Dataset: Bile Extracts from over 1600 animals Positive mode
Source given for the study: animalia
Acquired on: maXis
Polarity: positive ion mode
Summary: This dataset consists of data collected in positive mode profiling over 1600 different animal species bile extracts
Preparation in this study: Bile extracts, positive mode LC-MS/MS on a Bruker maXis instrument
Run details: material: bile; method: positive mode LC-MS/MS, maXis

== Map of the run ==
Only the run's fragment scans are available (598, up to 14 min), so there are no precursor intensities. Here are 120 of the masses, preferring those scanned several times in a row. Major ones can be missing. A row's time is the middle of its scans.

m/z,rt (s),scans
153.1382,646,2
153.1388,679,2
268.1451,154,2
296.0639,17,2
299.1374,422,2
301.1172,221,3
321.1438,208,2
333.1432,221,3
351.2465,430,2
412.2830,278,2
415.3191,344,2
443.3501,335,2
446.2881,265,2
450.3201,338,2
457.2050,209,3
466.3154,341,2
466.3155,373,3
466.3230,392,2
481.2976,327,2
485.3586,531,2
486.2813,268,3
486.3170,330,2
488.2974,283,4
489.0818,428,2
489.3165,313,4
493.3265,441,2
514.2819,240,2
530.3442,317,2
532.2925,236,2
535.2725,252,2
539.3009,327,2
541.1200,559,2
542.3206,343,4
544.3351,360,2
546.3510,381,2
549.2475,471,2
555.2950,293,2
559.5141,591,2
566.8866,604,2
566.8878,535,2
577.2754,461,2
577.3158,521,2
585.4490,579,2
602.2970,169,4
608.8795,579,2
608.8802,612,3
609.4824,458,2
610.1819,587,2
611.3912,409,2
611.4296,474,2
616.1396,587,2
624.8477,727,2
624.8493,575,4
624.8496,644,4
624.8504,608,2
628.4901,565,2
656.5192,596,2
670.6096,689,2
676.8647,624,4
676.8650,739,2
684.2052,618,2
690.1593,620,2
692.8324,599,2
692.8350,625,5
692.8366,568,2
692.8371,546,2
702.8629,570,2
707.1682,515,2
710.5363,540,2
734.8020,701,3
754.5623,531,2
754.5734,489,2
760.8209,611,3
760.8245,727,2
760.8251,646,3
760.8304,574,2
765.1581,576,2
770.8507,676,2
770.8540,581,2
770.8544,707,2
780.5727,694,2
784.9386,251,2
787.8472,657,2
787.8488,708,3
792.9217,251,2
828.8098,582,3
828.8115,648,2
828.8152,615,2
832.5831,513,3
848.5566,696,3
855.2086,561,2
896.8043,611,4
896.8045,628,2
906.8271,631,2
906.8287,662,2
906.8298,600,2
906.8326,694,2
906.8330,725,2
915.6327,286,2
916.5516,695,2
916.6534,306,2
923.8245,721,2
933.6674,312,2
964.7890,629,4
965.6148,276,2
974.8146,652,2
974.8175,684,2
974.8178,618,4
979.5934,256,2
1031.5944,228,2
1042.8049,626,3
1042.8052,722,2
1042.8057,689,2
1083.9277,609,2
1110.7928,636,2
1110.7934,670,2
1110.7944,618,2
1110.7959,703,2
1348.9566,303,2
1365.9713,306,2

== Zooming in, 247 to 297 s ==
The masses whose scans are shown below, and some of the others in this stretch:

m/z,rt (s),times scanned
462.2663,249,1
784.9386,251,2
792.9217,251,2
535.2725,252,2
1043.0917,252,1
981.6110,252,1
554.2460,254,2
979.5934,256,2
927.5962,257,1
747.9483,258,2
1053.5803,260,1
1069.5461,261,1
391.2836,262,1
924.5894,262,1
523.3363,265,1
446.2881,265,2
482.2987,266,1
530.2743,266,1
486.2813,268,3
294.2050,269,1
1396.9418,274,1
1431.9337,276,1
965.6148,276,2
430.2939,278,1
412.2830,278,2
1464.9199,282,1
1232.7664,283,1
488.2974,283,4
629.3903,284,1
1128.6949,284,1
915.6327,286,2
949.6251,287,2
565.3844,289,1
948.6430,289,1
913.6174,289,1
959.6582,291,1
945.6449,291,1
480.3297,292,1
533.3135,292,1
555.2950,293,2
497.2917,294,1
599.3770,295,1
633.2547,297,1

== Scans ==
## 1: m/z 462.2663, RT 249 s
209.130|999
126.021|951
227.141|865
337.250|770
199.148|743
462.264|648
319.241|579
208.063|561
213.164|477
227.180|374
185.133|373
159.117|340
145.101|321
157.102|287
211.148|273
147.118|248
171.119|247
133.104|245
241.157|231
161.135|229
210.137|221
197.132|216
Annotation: Ion formula probably C26H40NO4S+. Confidence 0.64.
Peak formulas, by exact mass:
m/z 126.021 C2H8NO3S+
m/z 133.104 C7H17S+
m/z 145.101 C11H13+
m/z 159.117 C12H15+
m/z 161.135 C9H21S+
m/z 171.119 C10H19S+
m/z 185.133 C14H17+
m/z 197.132 C15H17+
m/z 199.148 C15H19+
m/z 208.063 C7H14NO4S+
m/z 211.148 C16H19+
m/z 213.164 C16H21+
m/z 227.141 C16H19O+
m/z 227.180 C17H23+
m/z 241.157 C17H21O+
m/z 319.241 C24H31+
m/z 337.250 C24H33O+
m/z 462.264 C26H40NO4S+ precursor

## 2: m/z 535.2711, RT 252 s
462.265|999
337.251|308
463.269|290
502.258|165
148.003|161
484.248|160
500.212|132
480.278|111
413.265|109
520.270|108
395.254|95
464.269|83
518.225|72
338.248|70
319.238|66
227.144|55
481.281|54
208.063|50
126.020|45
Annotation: Ion formula probably C27H44NaO7S+. Another ion of the same compound would help confirm this. Confidence 0.67.

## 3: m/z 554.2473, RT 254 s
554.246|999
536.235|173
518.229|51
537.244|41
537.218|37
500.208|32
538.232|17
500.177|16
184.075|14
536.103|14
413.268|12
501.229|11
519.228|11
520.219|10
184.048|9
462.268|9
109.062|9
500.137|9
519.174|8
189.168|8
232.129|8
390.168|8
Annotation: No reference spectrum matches. No formula scored well. Precursor loses H2O to 536.235, 2 H2O to 518.229.

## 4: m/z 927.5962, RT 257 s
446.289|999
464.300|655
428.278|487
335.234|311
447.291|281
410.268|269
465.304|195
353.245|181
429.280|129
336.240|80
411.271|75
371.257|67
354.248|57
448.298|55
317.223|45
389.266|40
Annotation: Ion formula probably C52H83N2O12+. Confidence 0.86. Likely class: Steroids and steroid derivatives.
Peak formulas, by exact mass:
m/z 317.223 C19H29N2O2+
m/z 371.257 C24H35O3+
m/z 410.268 C26H36NO3+
m/z 428.278 C26H38NO4+
m/z 446.289 C26H40NO5+
m/z 448.298 C33H38N+
m/z 464.300 C26H42NO6+

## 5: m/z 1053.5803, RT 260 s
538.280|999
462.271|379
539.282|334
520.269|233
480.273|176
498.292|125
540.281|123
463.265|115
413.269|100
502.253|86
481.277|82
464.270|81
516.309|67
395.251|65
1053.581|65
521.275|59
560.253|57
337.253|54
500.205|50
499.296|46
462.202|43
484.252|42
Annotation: Ion formula C52H90N2NaO14S2+; adduct and structure open. Much of the strong signal is not assigned to this ion.

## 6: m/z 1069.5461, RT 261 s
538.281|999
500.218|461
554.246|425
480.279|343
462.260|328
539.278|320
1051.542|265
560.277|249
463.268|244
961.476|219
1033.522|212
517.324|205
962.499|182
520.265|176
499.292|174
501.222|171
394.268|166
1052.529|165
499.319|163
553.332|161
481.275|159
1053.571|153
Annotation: Ion formula probably C52H90KN2O14S2+. Another ion of the same compound would help confirm this. Confidence 0.72.
Peak formulas, by exact mass:
m/z 1033.522 C52H86KN2O12S2+ (loss of 2 H2O)
m/z 1051.542 C52H88KN2O13S2+ (loss of H2O)

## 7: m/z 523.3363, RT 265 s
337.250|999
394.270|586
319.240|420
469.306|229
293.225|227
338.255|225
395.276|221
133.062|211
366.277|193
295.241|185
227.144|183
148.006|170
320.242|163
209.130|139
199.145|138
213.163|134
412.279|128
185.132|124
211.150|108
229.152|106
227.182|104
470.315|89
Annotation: [M+H]+ of C28H46N2O7; probably Asn-CA, CC(CCC(=O)NC(CC(N)=O)C(=O)O)C1CCC2C3C(O)CC4CC(O)CCC4(C)C3CC(O)C12C or a near isomer. Confidence 0.75. Likely class: Steroids and steroid derivatives. This scan alone may not settle the call.
Structure candidates, most likely first:
0.32 Asn-CA, CC(CCC(=O)NC(CC(N)=O)C(=O)O)C1CCC2C3C(O)CC4CC(O)CCC4(C)C3CC(O)C12C as [M+H]+
0.03 CC(CCC(=O)ON1C(=O)CCC1=O)C1CCC2C3C(O)CC4CC(O)CCC4(C)C3CC(O)C12C as [M+NH4]+
0.65 none of these
Peak formulas, by exact mass:
m/z 133.062 C4H9N2O3+
m/z 185.132 C14H17+
m/z 199.145 C10H19N2O2+
m/z 209.130 C11H17N2O2+
m/z 213.163 C16H21+
m/z 227.144 C16H19O+
m/z 229.152 C11H21N2O3+
m/z 295.241 C22H31+
m/z 319.240 C19H31N2O2+
m/z 337.250 C19H33N2O3+
m/z 366.277 C25H36NO+
m/z 469.306 C28H41N2O4+ (loss of 3 H2O)

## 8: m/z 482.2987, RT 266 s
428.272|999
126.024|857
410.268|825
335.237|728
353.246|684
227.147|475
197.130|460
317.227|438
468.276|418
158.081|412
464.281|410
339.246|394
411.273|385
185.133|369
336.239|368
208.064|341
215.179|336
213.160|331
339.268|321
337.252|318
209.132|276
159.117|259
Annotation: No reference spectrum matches. No formula scored well. Precursor loses C6H10O4 to 336.239. Low-mass fragments fit 159.117 C12H15+.

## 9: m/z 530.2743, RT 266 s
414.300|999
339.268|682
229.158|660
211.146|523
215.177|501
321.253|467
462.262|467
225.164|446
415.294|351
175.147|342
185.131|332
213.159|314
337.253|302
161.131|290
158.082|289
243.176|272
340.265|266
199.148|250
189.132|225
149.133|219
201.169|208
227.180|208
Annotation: [M+H]+ of C26H43NO8S; a weak lead is glycodeoxycholic acid 3-sulfate, CC(CCC(=O)NCC(=O)O)C1CCC2C3CCC4CC(OS(=O)(=O)O)CCC4(C)C3CC(O)C12C or something close to it. Confidence 0.66. Likely class: Steroids and steroid derivatives.
Structure candidates for C26H43NO8S [M+H]+, most likely first:
0.31 glycodeoxycholic acid 3-sulfate, CC(CCC(=O)NCC(=O)O)C1CCC2C3CCC4CC(OS(=O)(=O)O)CCC4(C)C3CC(O)C12C
0.05 CC(CCC(=O)NCC(=O)O)C1CCC2C3C(O)CC4CC(OS(=O)(=O)O)CCC4(C)C3CCC12C
0.64 none of these
Peak formulas, by exact mass:
m/z 149.133 C11H17+
m/z 158.082 C7H12NO3+
m/z 161.131 C12H17+
m/z 175.147 C13H19+
m/z 185.131 C14H17+
m/z 189.132 C10H21OS+
m/z 199.148 C15H19+
m/z 211.146 C16H19+
m/z 215.177 C16H23+
m/z 225.164 C17H21+
m/z 227.180 C17H23+
m/z 229.158 C16H21O+
m/z 337.253 C24H33O+
m/z 339.268 C24H35O+

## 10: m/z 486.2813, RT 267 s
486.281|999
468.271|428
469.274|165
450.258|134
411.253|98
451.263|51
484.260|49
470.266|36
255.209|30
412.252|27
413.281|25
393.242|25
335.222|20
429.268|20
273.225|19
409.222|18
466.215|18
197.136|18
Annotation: Ion C26H41NNaO6+, likely [M+Na]+ of C26H41NO6; structure open. This scan alone may not settle the call. Confidence 0.72.
Peak formulas, by exact mass:
m/z 335.222 C20H31O4+
m/z 468.271 C26H39NNaO5+ (loss of H2O)
m/z 486.281 C26H41NNaO6+ precursor

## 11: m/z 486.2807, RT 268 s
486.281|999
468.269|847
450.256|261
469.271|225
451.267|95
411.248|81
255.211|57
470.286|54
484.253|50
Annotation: Ion C26H41NNaO6+, likely [M+Na]+ of C26H41NO6; structure open. This scan alone may not settle the call. Confidence 0.72.
Peak formulas, by exact mass:
m/z 255.211 C19H27+
m/z 411.248 C24H36NaO4+ (loss of C2H5NO2)
m/z 468.269 C26H39NNaO5+ (loss of H2O)
m/z 486.281 C26H41NNaO6+ precursor

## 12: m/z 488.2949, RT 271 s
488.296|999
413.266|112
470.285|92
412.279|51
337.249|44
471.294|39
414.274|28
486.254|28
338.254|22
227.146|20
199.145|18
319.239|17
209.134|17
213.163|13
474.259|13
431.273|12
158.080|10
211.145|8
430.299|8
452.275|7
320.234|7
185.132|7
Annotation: [M+Na]+ of C26H43NO6; best candidate, uncertain: glycocholic acid, CC(CCC(=O)NCC(=O)O)C1CCC2C3C(O)CC4CC(O)CCC4(C)C3CC(O)C12C. Confidence 0.62. Likely class: Steroids and steroid derivatives.
Structure candidates for C26H43NO6 [M+Na]+, most likely first:
0.62 glycocholic acid, CC(CCC(=O)NCC(=O)O)C1CCC2C3C(O)CC4CC(O)CCC4(C)C3CC(O)C12C
0.04 CC(CCC(=O)NCC(=O)O)C1CCC2C3(O)CCC4CC(O)CCC4(C)C3CC(O)C12C
0.34 none of these
Peak formulas, by exact mass:
m/z 158.080 C7H12NO3+
m/z 185.132 C14H17+
m/z 209.134 C16H17+
m/z 213.163 C16H21+
m/z 413.266 C24H38NaO4+ (loss of C2H5NO2)
m/z 431.273 C24H40NaO5+ (loss of C2H3NO)
m/z 470.285 C26H41NNaO5+ (loss of H2O)
m/z 488.296 C26H43NNaO6+ precursor

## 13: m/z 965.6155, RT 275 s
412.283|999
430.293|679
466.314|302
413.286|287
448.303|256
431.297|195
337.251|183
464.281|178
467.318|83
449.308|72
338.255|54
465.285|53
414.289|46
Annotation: Ion formula probably C54H93O10S2+. Another ion of the same compound would help confirm this. Confidence 0.70.
Peak formulas, by exact mass:
m/z 337.251 C24H33O+

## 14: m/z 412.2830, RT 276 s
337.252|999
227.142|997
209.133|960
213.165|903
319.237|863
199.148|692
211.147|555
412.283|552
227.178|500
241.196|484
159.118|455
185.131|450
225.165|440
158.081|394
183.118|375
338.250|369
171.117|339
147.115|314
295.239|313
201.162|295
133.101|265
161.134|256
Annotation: Ion C26H38NO3+, likely [M+H-2H2O]+ of C26H41NO5; structure open. Confidence 0.87. Likely class: Steroids and steroid derivatives.
Peak formulas, by exact mass:
m/z 133.101 C10H13+
m/z 158.081 C7H12NO3+
m/z 161.134 C12H17+
m/z 171.117 C13H15+
m/z 183.118 C14H15+
m/z 185.131 C14H17+
m/z 199.148 C15H19+
m/z 201.162 C15H21+
m/z 209.133 C16H17+
m/z 211.147 C16H19+
m/z 213.165 C16H21+
m/z 225.165 C17H21+
m/z 227.142 C16H19O+
m/z 227.178 C17H23+
m/z 241.196 C18H25+
m/z 295.239 C22H31+
m/z 337.252 C24H33O+ (loss of C2H5NO2)
m/z 338.250 C23H32NO+ (loss of C3H6O2)
m/z 412.283 C26H38NO3+ precursor

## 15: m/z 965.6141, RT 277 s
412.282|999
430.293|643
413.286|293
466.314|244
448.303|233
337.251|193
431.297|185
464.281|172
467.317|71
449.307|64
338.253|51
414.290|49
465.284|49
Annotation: Ion formula probably C54H93O10S2+. Another ion of the same compound would help confirm this. Confidence 0.73.
Peak formulas, by exact mass:
m/z 337.251 C24H33O+

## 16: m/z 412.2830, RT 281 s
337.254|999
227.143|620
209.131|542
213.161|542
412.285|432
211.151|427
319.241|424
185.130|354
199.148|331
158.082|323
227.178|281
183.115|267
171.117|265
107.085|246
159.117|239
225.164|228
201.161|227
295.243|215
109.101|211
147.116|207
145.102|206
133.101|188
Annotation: Ion C26H38NO3+, likely [M+H-2H2O]+ of C26H41NO5; structure open. Confidence 0.87. Likely class: Steroids and steroid derivatives.
Peak formulas, by exact mass:
m/z 107.085 C8H11+
m/z 109.101 C8H13+
m/z 133.101 C10H13+
m/z 145.102 C11H13+
m/z 147.116 C11H15+
m/z 158.082 C7H12NO3+
m/z 159.117 C12H15+
m/z 171.117 C13H15+
m/z 183.115 C14H15+
m/z 199.148 C15H19+
m/z 209.131 C16H17+
m/z 225.164 C17H21+
m/z 227.143 C16H19O+
m/z 227.178 C17H23+
m/z 295.243 C22H31+
m/z 319.241 C24H31+ (loss of C2H7NO3)
m/z 337.254 C24H33O+ (loss of C2H5NO2)
m/z 412.285 C26H38NO3+ precursor

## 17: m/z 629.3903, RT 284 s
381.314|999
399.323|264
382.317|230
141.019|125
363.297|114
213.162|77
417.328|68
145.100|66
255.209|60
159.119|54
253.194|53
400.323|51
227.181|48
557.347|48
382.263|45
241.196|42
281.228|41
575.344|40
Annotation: Ion C33H57O11+, likely [M+H]+ of C33H56O11; structure open. Much of the strong signal is not assigned to this ion.

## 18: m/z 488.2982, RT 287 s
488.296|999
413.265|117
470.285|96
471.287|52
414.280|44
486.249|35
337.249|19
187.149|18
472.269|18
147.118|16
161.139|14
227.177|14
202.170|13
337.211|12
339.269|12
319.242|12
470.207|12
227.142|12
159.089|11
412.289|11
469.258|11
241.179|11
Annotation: [M+Na]+ of C26H43NO6; a weak lead is glycocholic acid, CC(CCC(=O)NCC(=O)O)C1CCC2C3C(O)CC4CC(O)CCC4(C)C3CC(O)C12C or something close to it. Confidence 0.59. Likely class: Steroids and steroid derivatives.
Peak formulas, by exact mass:
m/z 187.149 C14H19+
m/z 337.211 C21H30NaO2+
m/z 337.249 C22H34NaO+
m/z 339.269 C24H35O+
m/z 413.265 C24H38NaO4+ (loss of C2H5NO2)
m/z 470.285 C26H41NNaO5+ (loss of H2O)
m/z 472.269 C25H39NNaO6+ (loss of CH4)
m/z 488.296 C26H43NNaO6+ precursor

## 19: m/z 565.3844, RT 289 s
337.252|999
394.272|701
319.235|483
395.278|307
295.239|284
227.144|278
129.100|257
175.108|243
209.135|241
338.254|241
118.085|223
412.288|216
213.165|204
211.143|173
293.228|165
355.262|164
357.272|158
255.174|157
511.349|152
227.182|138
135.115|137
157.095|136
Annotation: Ion C31H53N2O7+, likely [M+H]+ of C31H52N2O7; structure open. Confidence 0.94. Likely class: Steroids and steroid derivatives.
Structure candidates for C31H52N2O7 [M+H]+, most likely first:
0.23 CC(C)C(NC(=O)CNC(=O)CCC(C)C1CCC2C3C(O)CC4CC(O)CCC4(C)C3CC(O)C12C)C(=O)O (in silico)
0.77 none of these
Peak formulas, by exact mass:
m/z 175.108 C7H15N2O3+
m/z 211.143 C11H19N2O2+
m/z 213.165 C16H21+
m/z 227.144 C16H19O+
m/z 255.174 C18H23O+
m/z 293.228 C22H29+
m/z 295.239 C17H31N2O2+
m/z 355.262 C24H35O2+
m/z 357.272 C19H37N2O4+

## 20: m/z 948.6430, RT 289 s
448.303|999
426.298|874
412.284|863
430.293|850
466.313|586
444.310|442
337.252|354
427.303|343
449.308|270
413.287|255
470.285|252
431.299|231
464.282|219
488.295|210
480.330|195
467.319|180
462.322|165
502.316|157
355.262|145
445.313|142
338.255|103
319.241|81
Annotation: Likely glycocholic acid, CC(CCC(=O)NCC(=O)O)C1CCC2C3C(O)CC4CC(O)CCC4(C)C3CC(O)C12C (C26H43NO6, [2M+NH4]+). Another ion of the same compound would help confirm this. Confidence 0.70.
Peak formulas, by exact mass:
m/z 319.241 C24H31+
m/z 337.252 C24H33O+
m/z 355.262 C24H35O2+
m/z 444.310 C27H42NO4+
m/z 462.322 C27H44NO5+

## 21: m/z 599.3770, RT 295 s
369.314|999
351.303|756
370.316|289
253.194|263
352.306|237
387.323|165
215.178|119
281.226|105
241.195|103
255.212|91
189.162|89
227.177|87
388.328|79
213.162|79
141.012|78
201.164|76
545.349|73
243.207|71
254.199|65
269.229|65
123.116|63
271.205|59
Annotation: Ion C32H55O10+, likely [M+H]+ of C32H54O10; structure open. Confidence 0.94. Likely class: Steroids and steroid derivatives.
Peak formulas, by exact mass:
m/z 123.116 C9H15+
m/z 189.162 C14H21+
m/z 201.164 C15H21+
m/z 213.162 C16H21+
m/z 215.178 C16H23+
m/z 227.177 C17H23+
m/z 241.195 C18H25+
m/z 253.194 C19H25+
m/z 255.212 C19H27+
m/z 271.205 C19H27O+
m/z 281.226 C21H29+
m/z 369.314 C26H41O+
m/z 387.323 C26H43O2+
m/z 545.349 C32H49O7+ (loss of 3 H2O)

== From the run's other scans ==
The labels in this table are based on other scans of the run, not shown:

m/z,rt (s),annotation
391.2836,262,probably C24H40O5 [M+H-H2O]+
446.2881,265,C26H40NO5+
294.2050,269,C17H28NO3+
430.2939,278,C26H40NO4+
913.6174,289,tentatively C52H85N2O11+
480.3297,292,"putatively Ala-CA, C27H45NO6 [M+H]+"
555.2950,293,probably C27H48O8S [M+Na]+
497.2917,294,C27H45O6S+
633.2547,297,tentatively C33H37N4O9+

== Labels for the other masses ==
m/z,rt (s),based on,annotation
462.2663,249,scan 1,tentatively C26H40NO4S+
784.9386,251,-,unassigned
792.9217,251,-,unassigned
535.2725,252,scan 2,tentatively C27H44NaO7S+
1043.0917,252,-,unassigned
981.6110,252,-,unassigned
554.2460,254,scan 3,unassigned
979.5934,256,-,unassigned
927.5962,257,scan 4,tentatively C52H83N2O12+
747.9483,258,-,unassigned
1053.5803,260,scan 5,probably C52H90N2NaO14S2+ (the spectrum may be mixed)
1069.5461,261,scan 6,tentatively C52H90KN2O14S2+
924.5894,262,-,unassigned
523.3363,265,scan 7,"likely Asn-CA or an isomer, C28H46N2O7 [M+H]+"
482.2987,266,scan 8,unassigned
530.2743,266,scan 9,"tentatively glycodeoxycholic acid 3-sulfate or an isomer, C26H43NO8S [M+H]+"
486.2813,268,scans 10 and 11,probably C26H41NO6 [M+Na]+
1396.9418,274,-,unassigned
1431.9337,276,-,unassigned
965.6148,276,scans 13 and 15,tentatively C54H93O10S2+
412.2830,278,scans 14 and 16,probably C26H41NO5 [M+H-2H2O]+
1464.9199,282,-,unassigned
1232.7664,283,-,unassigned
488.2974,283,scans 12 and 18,"tentatively glycocholic acid, C26H43NO6 [M+Na]+"
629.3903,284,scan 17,probably C33H56O11 [M+H]+ (the spectrum may be mixed)
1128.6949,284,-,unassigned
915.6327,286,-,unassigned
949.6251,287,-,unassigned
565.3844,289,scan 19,probably C31H52N2O7 [M+H]+
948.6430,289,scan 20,"likely glycocholic acid, C26H43NO6 [2M+NH4]+"
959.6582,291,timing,probably [2M+H]+ of the molecule that gives 480.3297 (putatively Ala-CA)
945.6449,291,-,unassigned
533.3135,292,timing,probably [M+H]+ of the molecule that gives 555.2950 (C27H48O8S)
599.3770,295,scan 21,probably C32H54O10 [M+H]+

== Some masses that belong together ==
- At 292 s, 2 masses probably come from one molecule, putatively Ala-CA (C27H45NO6): 480.3297 [M+H]+ and 959.6582 [2M+H]+.
- At 293 s, 2 masses probably come from one molecule, C27H48O8S: 555.2950 [M+Na]+ and 533.3135 [M+H]+.